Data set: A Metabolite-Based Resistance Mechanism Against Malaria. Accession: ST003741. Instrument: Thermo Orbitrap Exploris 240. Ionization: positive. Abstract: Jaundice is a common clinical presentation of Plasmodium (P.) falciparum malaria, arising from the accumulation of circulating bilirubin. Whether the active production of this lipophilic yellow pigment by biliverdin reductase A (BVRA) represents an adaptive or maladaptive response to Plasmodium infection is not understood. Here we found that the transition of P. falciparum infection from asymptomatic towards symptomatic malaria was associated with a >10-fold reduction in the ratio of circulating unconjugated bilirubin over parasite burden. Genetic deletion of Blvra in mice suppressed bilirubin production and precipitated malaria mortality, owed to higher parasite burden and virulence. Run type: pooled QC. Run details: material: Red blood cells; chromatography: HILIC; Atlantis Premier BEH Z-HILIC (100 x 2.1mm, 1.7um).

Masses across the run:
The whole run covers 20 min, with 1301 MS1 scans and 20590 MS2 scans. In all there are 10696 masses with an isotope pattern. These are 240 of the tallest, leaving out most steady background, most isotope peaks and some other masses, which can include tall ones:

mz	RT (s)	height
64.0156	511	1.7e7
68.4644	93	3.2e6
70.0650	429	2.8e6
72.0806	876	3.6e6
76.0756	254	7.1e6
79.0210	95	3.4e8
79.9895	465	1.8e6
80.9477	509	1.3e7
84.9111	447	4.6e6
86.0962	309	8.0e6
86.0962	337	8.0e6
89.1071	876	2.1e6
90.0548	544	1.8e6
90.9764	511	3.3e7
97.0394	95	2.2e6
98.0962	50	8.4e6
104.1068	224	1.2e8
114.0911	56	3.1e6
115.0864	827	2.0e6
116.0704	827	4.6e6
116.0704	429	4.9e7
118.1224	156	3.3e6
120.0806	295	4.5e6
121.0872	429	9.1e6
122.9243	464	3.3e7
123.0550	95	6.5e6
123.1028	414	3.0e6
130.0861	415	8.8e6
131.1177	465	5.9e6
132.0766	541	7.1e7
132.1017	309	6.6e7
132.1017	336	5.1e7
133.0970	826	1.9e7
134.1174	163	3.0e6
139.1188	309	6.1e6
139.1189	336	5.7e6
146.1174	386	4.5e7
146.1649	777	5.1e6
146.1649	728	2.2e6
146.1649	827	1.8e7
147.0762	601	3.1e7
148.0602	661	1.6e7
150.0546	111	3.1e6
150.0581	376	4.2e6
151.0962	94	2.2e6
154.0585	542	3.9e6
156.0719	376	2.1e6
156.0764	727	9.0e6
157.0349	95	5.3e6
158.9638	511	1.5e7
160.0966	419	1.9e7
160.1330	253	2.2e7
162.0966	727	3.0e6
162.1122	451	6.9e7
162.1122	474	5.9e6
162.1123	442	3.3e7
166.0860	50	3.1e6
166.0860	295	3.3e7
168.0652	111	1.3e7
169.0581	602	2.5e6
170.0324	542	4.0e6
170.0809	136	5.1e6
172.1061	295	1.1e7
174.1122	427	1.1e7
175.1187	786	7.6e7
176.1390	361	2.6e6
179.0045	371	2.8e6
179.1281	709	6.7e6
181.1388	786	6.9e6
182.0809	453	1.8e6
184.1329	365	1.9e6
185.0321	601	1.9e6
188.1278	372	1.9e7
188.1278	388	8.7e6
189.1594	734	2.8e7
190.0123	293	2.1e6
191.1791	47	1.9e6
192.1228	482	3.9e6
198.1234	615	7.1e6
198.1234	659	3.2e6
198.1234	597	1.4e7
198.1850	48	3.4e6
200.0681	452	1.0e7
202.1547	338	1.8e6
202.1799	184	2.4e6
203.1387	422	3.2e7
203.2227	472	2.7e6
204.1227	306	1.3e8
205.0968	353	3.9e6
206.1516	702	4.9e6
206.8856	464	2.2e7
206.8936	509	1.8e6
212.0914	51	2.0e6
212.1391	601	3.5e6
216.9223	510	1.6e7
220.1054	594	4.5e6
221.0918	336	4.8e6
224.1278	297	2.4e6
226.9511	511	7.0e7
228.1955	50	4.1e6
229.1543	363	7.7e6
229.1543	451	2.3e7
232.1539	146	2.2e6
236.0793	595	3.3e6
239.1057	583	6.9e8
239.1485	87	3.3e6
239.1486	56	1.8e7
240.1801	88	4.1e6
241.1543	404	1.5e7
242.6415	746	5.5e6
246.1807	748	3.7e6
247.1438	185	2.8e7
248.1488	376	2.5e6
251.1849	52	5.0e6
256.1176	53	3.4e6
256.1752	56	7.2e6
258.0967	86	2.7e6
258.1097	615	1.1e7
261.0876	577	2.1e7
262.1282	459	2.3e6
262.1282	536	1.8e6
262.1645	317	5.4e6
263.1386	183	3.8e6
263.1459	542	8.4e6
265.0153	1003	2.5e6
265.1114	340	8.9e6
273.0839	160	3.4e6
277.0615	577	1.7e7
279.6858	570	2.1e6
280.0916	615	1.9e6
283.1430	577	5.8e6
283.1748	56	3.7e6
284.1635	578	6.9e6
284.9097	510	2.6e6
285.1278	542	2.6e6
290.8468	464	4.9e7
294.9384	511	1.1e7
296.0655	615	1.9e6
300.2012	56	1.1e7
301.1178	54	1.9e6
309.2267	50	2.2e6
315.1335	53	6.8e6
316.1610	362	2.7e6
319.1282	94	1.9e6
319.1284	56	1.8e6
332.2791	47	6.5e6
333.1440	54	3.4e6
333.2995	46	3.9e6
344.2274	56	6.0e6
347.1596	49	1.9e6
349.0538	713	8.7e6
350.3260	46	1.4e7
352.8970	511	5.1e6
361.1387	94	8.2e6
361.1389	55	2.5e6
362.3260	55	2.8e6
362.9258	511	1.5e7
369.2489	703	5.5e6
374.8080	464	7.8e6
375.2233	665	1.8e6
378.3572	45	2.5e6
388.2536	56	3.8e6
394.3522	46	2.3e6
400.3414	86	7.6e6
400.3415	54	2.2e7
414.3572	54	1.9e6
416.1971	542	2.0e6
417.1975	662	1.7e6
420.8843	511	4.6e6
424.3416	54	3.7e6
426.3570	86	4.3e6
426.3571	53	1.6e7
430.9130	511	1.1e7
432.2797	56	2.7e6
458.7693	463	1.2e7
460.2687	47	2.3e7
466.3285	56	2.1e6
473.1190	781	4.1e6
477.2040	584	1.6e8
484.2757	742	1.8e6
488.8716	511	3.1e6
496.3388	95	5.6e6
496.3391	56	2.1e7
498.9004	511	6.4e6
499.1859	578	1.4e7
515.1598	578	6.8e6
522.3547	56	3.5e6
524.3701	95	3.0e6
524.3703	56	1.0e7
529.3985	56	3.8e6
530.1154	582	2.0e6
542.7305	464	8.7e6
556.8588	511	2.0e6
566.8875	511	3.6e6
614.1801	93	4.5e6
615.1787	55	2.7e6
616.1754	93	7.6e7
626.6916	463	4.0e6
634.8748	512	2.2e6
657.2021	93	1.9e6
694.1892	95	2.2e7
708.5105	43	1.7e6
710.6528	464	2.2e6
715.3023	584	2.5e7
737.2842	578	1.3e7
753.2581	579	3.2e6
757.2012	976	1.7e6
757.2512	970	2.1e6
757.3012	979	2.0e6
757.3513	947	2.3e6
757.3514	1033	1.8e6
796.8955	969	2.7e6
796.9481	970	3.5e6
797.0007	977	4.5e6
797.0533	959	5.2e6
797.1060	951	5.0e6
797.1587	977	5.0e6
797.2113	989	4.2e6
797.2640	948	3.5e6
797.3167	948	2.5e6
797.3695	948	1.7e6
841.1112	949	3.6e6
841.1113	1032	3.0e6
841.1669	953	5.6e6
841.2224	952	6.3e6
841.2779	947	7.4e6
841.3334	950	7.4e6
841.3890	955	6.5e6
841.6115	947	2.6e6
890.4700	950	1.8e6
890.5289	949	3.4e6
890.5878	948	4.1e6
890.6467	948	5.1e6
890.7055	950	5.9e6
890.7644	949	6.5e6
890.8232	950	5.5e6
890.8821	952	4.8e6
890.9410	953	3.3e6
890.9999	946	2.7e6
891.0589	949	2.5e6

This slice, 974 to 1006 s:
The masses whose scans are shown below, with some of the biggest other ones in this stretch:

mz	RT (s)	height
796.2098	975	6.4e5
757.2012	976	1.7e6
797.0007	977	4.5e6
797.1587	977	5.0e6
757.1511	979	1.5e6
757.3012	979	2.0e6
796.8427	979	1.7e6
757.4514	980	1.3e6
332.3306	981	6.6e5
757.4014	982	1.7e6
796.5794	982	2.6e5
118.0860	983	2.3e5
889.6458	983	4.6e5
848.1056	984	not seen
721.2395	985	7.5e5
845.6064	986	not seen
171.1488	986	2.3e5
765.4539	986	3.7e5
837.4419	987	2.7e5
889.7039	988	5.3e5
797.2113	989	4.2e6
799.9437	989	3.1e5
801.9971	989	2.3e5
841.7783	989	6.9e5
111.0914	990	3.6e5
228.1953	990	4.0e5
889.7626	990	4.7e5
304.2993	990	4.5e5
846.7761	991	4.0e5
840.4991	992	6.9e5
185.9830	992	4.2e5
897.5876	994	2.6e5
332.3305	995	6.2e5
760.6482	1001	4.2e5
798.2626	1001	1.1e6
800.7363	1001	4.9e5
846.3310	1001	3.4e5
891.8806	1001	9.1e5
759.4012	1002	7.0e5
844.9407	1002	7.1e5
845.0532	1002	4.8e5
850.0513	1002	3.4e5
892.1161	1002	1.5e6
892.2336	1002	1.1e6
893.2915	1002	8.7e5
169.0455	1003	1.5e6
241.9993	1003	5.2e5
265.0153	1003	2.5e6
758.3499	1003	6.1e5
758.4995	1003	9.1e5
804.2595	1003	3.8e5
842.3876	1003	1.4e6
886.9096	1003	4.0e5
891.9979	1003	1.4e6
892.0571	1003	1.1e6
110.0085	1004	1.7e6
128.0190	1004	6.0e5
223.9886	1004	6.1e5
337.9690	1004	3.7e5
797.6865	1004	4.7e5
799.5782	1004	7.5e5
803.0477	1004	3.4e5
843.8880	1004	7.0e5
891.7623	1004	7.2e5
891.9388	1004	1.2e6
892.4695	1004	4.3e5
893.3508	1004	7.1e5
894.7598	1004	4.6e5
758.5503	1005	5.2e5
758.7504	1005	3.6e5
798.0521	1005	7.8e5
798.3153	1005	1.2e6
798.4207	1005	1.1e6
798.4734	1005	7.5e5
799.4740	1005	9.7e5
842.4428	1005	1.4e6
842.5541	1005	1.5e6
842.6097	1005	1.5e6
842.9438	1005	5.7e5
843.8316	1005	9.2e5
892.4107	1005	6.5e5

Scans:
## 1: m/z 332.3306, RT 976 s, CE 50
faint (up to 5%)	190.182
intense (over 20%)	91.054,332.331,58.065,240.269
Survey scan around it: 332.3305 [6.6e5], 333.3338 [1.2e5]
Benzyl-dimethyl-tetradecylammonium, CCCCCCCCCCCCCC[N+](C)(C)Cc1ccccc1 or a close isomer (C23H42N, [M]+). Confidence 0.96. Likely class: Benzene and substituted derivatives.
Fragment ions:
58.065 C3H8N+
91.054 C7H7+
240.269 C16H34N+ (loss of C7H8)
332.331 C23H42N+ (precursor)

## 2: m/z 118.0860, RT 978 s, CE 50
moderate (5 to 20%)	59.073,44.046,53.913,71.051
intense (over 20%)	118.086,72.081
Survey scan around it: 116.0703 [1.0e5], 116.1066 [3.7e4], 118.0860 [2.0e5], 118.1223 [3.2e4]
Ion formula C5H12NO2+; adduct and structure open. Confidence 1.00. Likely class: Carboxylic acids and derivatives.
Fragment ions:
72.081 C4H10N+ (loss of CH2O2)
118.086 C5H12NO2+ (precursor)

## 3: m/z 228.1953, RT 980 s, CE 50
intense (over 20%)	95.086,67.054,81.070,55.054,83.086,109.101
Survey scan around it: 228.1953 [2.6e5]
Ion formula C13H26NO2+; adduct and structure open. Confidence 1.00.
Fragment ions:
55.054 C4H7+
67.054 C5H7+
81.070 C6H9+
83.086 C6H11+
95.086 C7H11+
109.101 C8H13+

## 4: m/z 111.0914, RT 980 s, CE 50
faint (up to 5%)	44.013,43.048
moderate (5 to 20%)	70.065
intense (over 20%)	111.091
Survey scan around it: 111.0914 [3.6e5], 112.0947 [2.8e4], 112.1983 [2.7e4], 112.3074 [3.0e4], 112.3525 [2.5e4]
Ion formula C6H11N2+; adduct and structure open. Confidence 0.97.
Fragment ions:
70.065 C4H8N+ (loss of C2H3N)
111.091 C6H11N2+ (precursor)

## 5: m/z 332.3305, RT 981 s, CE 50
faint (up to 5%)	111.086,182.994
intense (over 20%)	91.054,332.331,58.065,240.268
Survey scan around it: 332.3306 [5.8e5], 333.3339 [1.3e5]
Ion formula C23H42N+; adduct and structure open. Confidence 1.00. Likely class: Benzene and substituted derivatives.
Fragment ions:
58.065 C3H8N+
91.054 C7H7+
240.268 C16H34N+ (loss of C7H8)
332.331 C23H42N+ (precursor)

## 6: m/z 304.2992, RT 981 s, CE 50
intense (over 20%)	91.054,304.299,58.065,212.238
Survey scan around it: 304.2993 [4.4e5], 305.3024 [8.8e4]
Benzododecinium, CCCCCCCCCCCC[N+](C)(C)Cc1ccccc1 or a close isomer (C21H38N, [M]+). Confidence 0.97. Likely class: Benzene and substituted derivatives.
Fragment ions:
58.065 C3H8N+
91.054 C7H7+
212.238 C14H30N+ (loss of C7H8)
304.299 C21H38N+ (precursor)

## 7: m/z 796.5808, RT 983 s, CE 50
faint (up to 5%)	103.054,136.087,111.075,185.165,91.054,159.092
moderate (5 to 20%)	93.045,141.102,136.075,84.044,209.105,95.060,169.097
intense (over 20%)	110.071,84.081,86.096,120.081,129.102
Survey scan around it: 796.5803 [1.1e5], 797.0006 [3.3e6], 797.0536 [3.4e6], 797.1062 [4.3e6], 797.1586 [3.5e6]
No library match. No confident formula. Low-mass fragments fit 169.097 C8H13N2O2+, 141.102 C7H13N2O+, 136.075 C8H10NO+, 129.102 C6H13N2O+, 120.081 C8H10N+, 110.071 C5H8N3+, 95.060 C5H7N2+, 93.045 C5H5N2+, 86.096 C5H12N+, 84.081 C5H10N+, 84.044 C4H6NO+. Often a marker: 120.081 (phenylalanine immonium), 110.071 (histidine immonium), 86.096 (leucine or isoleucine immonium); isomers are possible. The spectrum may be mixed.

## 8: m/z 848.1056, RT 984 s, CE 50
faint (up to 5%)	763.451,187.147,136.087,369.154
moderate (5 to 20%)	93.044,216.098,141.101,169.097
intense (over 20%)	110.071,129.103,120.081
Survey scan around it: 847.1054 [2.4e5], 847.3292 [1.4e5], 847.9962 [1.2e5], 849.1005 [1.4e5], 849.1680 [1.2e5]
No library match. No confident formula. Low-mass fragments fit 169.097 C8H13N2O2+, 129.103 C6H13N2O+, 120.081 C8H10N+, 110.071 C5H8N3+, 93.044 C5H5N2+. Often a marker: 120.081 (phenylalanine immonium), 110.071 (histidine immonium); isomers are possible.

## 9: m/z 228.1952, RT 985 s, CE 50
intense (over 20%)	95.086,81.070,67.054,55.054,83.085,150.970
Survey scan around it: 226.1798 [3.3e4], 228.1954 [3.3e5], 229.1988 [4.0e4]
Ion formula C13H26NO2+; adduct and structure open. Confidence 1.00.
Fragment ions:
55.054 C4H7+
67.054 C5H7+
81.070 C6H9+
83.085 C6H11+
95.086 C7H11+

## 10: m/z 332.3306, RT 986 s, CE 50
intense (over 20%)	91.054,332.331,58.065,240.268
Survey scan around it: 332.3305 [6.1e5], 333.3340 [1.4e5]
Benzyl-dimethyl-tetradecylammonium, CCCCCCCCCCCCCC[N+](C)(C)Cc1ccccc1 or a close isomer (C23H42N, [M]+). Confidence 0.97. Likely class: Benzene and substituted derivatives.
Fragment ions:
58.065 C3H8N+
91.054 C7H7+
240.268 C16H34N+ (loss of C7H8)
332.331 C23H42N+ (precursor)

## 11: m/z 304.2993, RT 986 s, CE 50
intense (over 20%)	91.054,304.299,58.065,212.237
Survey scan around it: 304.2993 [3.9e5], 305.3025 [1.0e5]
Benzododecinium, CCCCCCCCCCCC[N+](C)(C)Cc1ccccc1 or a close isomer (C21H38N, [M]+). Confidence 0.97. Likely class: Benzene and substituted derivatives.
Fragment ions:
58.065 C3H8N+
91.054 C7H7+
212.237 C14H30N+ (loss of C7H8)
304.299 C21H38N+ (precursor)

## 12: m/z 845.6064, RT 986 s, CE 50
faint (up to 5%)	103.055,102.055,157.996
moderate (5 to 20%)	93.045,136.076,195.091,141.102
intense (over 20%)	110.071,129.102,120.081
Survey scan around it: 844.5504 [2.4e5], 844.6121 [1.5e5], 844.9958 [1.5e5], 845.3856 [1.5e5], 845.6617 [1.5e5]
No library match. No confident formula. Low-mass fragments fit 141.102 C7H13N2O+, 136.076 C8H10NO+, 129.102 C6H13N2O+, 120.081 C8H10N+, 110.071 C5H8N3+, 93.045 C5H5N2+. Often a marker: 120.081 (phenylalanine immonium), 110.071 (histidine immonium); isomers are possible.

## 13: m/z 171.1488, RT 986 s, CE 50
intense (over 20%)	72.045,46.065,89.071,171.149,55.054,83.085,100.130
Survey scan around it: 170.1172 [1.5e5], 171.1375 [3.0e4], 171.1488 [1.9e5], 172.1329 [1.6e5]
C9H18N2O, seen as [M+H]+; assigned to 3-Cyclohexyl-1,1-dimethylurea, CN(C)C(=O)NC1CCCCC1. Confidence 0.92. Likely class: Organic carbonic acids and derivatives.
Structure candidates for C9H18N2O [M+H]+, most likely first:
3-Cyclohexyl-1,1-dimethylurea, CN(C)C(=O)NC1CCCCC1 (0.92)
not listed (0.08)
Fragment ions:
46.065 C2H8N+
55.054 C4H7+
72.045 C3H6NO+ (loss of C6H13N)
83.085 C6H11+ (loss of C3H8N2O)
89.071 C3H9N2O+ (loss of C6H10)
171.149 C9H19N2O+ (precursor)

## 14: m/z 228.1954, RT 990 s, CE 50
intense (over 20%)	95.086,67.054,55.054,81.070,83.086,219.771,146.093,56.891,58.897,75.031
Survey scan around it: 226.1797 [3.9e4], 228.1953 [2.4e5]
Ion formula C13H26NO2+; adduct and structure open. Confidence 1.00.
Fragment ions:
55.054 C4H7+
67.054 C5H7+
81.070 C6H9+
83.086 C6H11+
95.086 C7H11+

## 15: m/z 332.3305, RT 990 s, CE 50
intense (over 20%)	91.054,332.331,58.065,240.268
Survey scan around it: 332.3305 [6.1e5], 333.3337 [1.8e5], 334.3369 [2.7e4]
Ion formula C23H42N+; adduct and structure open. Confidence 1.00. Likely class: Benzene and substituted derivatives.
Fragment ions:
58.065 C3H8N+
91.054 C7H7+
240.268 C16H34N+ (loss of C7H8)
332.331 C23H42N+ (precursor)

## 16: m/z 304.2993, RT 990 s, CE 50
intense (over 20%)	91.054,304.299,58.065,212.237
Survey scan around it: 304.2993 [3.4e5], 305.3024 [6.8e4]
Benzododecinium, CCCCCCCCCCCC[N+](C)(C)Cc1ccccc1 or a close isomer (C21H38N, [M]+). Confidence 0.97. Likely class: Benzene and substituted derivatives.
Fragment ions:
58.065 C3H8N+
91.054 C7H7+
212.237 C14H30N+ (loss of C7H8)
304.299 C21H38N+ (precursor)

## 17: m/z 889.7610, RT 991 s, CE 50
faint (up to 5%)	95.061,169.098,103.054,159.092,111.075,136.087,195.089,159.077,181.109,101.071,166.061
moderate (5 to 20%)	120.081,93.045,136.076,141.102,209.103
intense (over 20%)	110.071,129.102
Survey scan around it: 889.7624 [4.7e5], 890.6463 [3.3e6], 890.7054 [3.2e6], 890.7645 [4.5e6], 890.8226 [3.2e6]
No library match. No confident formula. Low-mass fragments fit 141.102 C7H13N2O+, 136.076 C8H10NO+, 129.102 C6H13N2O+, 120.081 C8H10N+, 110.071 C5H8N3+, 93.045 C5H5N2+. Often a marker: 120.081 (phenylalanine immonium), 110.071 (histidine immonium); isomers are possible. The spectrum may be mixed.

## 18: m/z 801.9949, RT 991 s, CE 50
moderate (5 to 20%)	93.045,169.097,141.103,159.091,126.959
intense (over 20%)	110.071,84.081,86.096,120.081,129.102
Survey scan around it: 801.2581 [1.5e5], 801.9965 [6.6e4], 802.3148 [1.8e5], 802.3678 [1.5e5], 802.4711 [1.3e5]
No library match. No confident formula. Low-mass fragments fit 169.097 C8H13N2O2+, 129.102 C6H13N2O+, 120.081 C8H10N+, 110.071 C5H8N3+, 93.045 C5H5N2+, 86.096 C5H12N+, 84.081 C5H10N+. Often a marker: 120.081 (phenylalanine immonium), 110.071 (histidine immonium), 86.096 (leucine or isoleucine immonium); isomers are possible. The spectrum may be mixed.

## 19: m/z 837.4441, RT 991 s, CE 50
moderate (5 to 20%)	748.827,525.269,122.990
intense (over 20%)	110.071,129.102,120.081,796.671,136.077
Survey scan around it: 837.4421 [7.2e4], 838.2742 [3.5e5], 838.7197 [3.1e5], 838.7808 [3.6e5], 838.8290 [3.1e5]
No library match. No confident formula. Low-mass fragments fit 129.102 C6H13N2O+, 110.071 C5H8N3+. Often a marker: 110.071 (histidine immonium); isomers are possible. The spectrum may be mixed.

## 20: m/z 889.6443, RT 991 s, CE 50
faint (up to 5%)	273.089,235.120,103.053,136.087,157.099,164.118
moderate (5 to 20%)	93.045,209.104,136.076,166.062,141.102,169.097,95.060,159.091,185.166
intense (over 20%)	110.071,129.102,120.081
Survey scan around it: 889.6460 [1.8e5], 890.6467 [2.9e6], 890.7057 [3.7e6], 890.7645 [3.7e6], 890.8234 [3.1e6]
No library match. No confident formula. Low-mass fragments fit 169.097 C8H13N2O2+, 159.091 C10H11N2+, 141.102 C7H13N2O+, 136.076 C8H10NO+, 129.102 C6H13N2O+, 120.081 C8H10N+, 110.071 C5H8N3+, 95.060 C5H7N2+, 93.045 C5H5N2+. Often a marker: 120.081 (phenylalanine immonium), 110.071 (histidine immonium); isomers are possible. The spectrum may be mixed.

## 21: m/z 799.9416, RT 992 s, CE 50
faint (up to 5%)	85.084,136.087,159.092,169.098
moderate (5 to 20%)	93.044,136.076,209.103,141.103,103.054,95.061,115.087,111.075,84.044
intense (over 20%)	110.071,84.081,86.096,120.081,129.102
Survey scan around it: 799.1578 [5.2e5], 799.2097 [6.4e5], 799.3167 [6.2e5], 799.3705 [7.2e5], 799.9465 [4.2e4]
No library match. No confident formula. Low-mass fragments fit 136.076 C8H10NO+, 129.102 C6H13N2O+, 120.081 C8H10N+, 115.087 C5H11N2O+, 110.071 C5H8N3+, 103.054 C8H7+, 95.061 C5H7N2+, 93.044 C5H5N2+, 86.096 C5H12N+, 84.081 C5H10N+, 84.044 C4H6NO+. Often a marker: 120.081 (phenylalanine immonium), 110.071 (histidine immonium), 86.096 (leucine or isoleucine immonium); isomers are possible. The spectrum may be mixed.

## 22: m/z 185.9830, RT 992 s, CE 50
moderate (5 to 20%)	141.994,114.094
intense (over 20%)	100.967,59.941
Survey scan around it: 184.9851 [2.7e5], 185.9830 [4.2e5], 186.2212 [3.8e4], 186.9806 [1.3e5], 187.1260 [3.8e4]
Likely inorganic or metal-containing ion. This scan alone may not settle the call. Confidence 0.78.

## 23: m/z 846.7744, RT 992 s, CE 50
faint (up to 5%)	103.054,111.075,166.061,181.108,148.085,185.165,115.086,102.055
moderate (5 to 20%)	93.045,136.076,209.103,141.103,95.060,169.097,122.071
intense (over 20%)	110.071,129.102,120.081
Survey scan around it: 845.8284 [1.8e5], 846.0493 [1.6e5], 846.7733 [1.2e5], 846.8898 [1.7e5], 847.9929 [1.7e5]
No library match. No confident formula. Low-mass fragments fit 169.097 C8H13N2O2+, 136.076 C8H10NO+, 129.102 C6H13N2O+, 122.071 C6H8N3+, 120.081 C8H10N+, 110.071 C5H8N3+, 95.060 C5H7N2+, 93.045 C5H5N2+. Often a marker: 120.081 (phenylalanine immonium), 110.071 (histidine immonium); isomers are possible. The spectrum may be mixed.

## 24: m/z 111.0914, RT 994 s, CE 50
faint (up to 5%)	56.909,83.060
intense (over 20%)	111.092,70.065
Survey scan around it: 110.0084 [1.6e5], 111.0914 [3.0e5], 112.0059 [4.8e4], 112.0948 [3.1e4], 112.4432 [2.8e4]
Ion formula C6H11N2+; adduct and structure open. Confidence 0.99.
Fragment ions:
70.065 C4H8N+ (loss of C2H3N)
83.060 C4H7N2+ (loss of C2H4)
111.092 C6H11N2+ (precursor)

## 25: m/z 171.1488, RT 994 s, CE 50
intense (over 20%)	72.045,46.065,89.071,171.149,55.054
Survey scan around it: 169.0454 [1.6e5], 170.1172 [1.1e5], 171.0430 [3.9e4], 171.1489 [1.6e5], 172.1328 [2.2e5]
C9H18N2O, seen as [M+H]+; assigned to 3-Cyclohexyl-1,1-dimethylurea, CN(C)C(=O)NC1CCCCC1. Confidence 0.92. Likely class: Organic carbonic acids and derivatives.
Structure candidates for C9H18N2O [M+H]+, most likely first:
3-Cyclohexyl-1,1-dimethylurea, CN(C)C(=O)NC1CCCCC1 (0.92)
not listed (0.08)
Fragment ions:
46.065 C2H8N+
55.054 C4H7+
72.045 C3H6NO+ (loss of C6H13N)
89.071 C3H9N2O+ (loss of C6H10)
171.149 C9H19N2O+ (precursor)

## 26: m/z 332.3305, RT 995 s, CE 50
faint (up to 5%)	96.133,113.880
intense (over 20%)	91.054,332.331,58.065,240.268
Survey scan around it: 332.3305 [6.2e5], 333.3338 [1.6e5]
Benzyl-dimethyl-tetradecylammonium, CCCCCCCCCCCCCC[N+](C)(C)Cc1ccccc1 or a close isomer (C23H42N, [M]+). Confidence 0.95. Likely class: Benzene and substituted derivatives.
Fragment ions:
58.065 C3H8N+
91.054 C7H7+
240.268 C16H34N+ (loss of C7H8)
332.331 C23H42N+ (precursor)

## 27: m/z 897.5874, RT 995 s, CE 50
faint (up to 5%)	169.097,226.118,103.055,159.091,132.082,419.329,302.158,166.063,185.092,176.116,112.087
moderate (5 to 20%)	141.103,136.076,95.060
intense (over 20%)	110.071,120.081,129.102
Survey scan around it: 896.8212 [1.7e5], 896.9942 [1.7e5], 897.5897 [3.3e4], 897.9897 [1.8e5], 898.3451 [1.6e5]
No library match. No confident formula. Low-mass fragments fit 141.103 C7H13N2O+, 136.076 C8H10NO+, 129.102 C6H13N2O+, 120.081 C8H10N+, 110.071 C5H8N3+, 95.060 C5H7N2+. Often a marker: 120.081 (phenylalanine immonium), 110.071 (histidine immonium); isomers are possible. The spectrum may be mixed.

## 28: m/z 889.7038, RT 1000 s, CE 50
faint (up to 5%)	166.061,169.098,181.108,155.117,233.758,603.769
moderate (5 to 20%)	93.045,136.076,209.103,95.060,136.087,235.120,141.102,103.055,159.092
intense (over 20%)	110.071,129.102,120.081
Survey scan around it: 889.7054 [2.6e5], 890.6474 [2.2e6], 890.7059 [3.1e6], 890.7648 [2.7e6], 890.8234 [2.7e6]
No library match. No confident formula. Low-mass fragments fit 159.092 C10H11N2+, 141.102 C7H13N2O+, 136.076 C8H10NO+, 129.102 C6H13N2O+, 120.081 C8H10N+, 110.071 C5H8N3+, 95.060 C5H7N2+, 93.045 C5H5N2+. Often a marker: 120.081 (phenylalanine immonium), 110.071 (histidine immonium); isomers are possible. The spectrum may be mixed.

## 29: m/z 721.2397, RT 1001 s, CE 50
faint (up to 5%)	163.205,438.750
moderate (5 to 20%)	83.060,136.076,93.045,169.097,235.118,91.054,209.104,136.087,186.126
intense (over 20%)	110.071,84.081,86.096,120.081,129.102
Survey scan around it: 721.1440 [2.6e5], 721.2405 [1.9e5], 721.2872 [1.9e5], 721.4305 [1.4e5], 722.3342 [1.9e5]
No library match. Candidate ion formulas, none certain: C28H41N4O18+ 0.15. Low-mass fragments fit 169.097 C8H13N2O2+, 136.076 C8H10NO+, 129.102 C6H13N2O+, 120.081 C8H10N+, 110.071 C5H8N3+, 93.045 C5H5N2+, 91.054 C7H7+, 86.096 C5H12N+, 84.081 C5H10N+, 83.060 C4H7N2+. Often a marker: 120.081 (phenylalanine immonium), 110.071 (histidine immonium), 86.096 (leucine or isoleucine immonium); isomers are possible. The spectrum may be mixed.

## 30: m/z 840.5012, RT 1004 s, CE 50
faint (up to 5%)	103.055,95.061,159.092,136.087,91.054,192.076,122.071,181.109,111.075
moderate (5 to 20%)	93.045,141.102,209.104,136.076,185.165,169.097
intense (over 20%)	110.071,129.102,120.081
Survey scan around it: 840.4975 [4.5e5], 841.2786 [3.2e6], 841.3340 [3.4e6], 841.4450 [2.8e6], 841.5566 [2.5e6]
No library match. No confident formula. Low-mass fragments fit 169.097 C8H13N2O2+, 141.102 C7H13N2O+, 136.076 C8H10NO+, 129.102 C6H13N2O+, 120.081 C8H10N+, 110.071 C5H8N3+, 93.045 C5H5N2+. Often a marker: 120.081 (phenylalanine immonium), 110.071 (histidine immonium); isomers are possible. The spectrum may be mixed.

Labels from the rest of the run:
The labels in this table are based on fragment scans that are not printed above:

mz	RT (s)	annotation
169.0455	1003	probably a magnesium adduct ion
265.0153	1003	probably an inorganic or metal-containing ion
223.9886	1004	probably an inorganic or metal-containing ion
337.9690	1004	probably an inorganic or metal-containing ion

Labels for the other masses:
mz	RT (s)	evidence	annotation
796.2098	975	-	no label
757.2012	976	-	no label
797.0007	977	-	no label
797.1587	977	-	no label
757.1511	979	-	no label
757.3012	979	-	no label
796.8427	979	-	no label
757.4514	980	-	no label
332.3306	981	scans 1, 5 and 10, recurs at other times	Benzyl-dimethyl-tetradecylammonium or an isomer, C23H42N [M]+, usually a lab contaminant (perhaps background, or a peak's tail)
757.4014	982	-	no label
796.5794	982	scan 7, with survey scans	probably an isotope peak of 794.5785
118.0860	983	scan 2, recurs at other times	C5H12NO2+ (perhaps background, or a peak's tail)
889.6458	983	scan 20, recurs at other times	no label (perhaps background, or a peak's tail)
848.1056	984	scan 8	no label
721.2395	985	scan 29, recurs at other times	no label (perhaps background, or a peak's tail)
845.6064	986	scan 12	no label
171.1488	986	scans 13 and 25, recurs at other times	3-Cyclohexyl-1,1-dimethylurea, C9H18N2O [M+H]+ (perhaps background, or a peak's tail)
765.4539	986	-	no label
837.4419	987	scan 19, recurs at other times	no label (perhaps background, or a peak's tail)
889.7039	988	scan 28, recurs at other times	no label (perhaps background, or a peak's tail)
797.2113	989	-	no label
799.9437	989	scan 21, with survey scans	probably an isotope peak of 797.9471
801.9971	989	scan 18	no label
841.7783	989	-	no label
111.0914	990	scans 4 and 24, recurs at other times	C6H11N2+ (perhaps background, or a peak's tail)
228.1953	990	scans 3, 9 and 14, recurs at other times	C13H26NO2+ (perhaps background, or a peak's tail)
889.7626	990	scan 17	no label
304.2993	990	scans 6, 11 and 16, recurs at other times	Benzododecinium or an isomer, C21H38N [M]+, usually a lab contaminant (perhaps background, or a peak's tail)
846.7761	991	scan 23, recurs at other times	no label (perhaps background, or a peak's tail)
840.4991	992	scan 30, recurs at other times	no label (perhaps background, or a peak's tail)
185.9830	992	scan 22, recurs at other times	probably an inorganic or metal-containing ion (perhaps background, or a peak's tail)
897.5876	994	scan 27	no label
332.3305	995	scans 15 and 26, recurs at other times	Benzyl-dimethyl-tetradecylammonium or an isomer, C23H42N [M]+, usually a lab contaminant (perhaps background, or a peak's tail)
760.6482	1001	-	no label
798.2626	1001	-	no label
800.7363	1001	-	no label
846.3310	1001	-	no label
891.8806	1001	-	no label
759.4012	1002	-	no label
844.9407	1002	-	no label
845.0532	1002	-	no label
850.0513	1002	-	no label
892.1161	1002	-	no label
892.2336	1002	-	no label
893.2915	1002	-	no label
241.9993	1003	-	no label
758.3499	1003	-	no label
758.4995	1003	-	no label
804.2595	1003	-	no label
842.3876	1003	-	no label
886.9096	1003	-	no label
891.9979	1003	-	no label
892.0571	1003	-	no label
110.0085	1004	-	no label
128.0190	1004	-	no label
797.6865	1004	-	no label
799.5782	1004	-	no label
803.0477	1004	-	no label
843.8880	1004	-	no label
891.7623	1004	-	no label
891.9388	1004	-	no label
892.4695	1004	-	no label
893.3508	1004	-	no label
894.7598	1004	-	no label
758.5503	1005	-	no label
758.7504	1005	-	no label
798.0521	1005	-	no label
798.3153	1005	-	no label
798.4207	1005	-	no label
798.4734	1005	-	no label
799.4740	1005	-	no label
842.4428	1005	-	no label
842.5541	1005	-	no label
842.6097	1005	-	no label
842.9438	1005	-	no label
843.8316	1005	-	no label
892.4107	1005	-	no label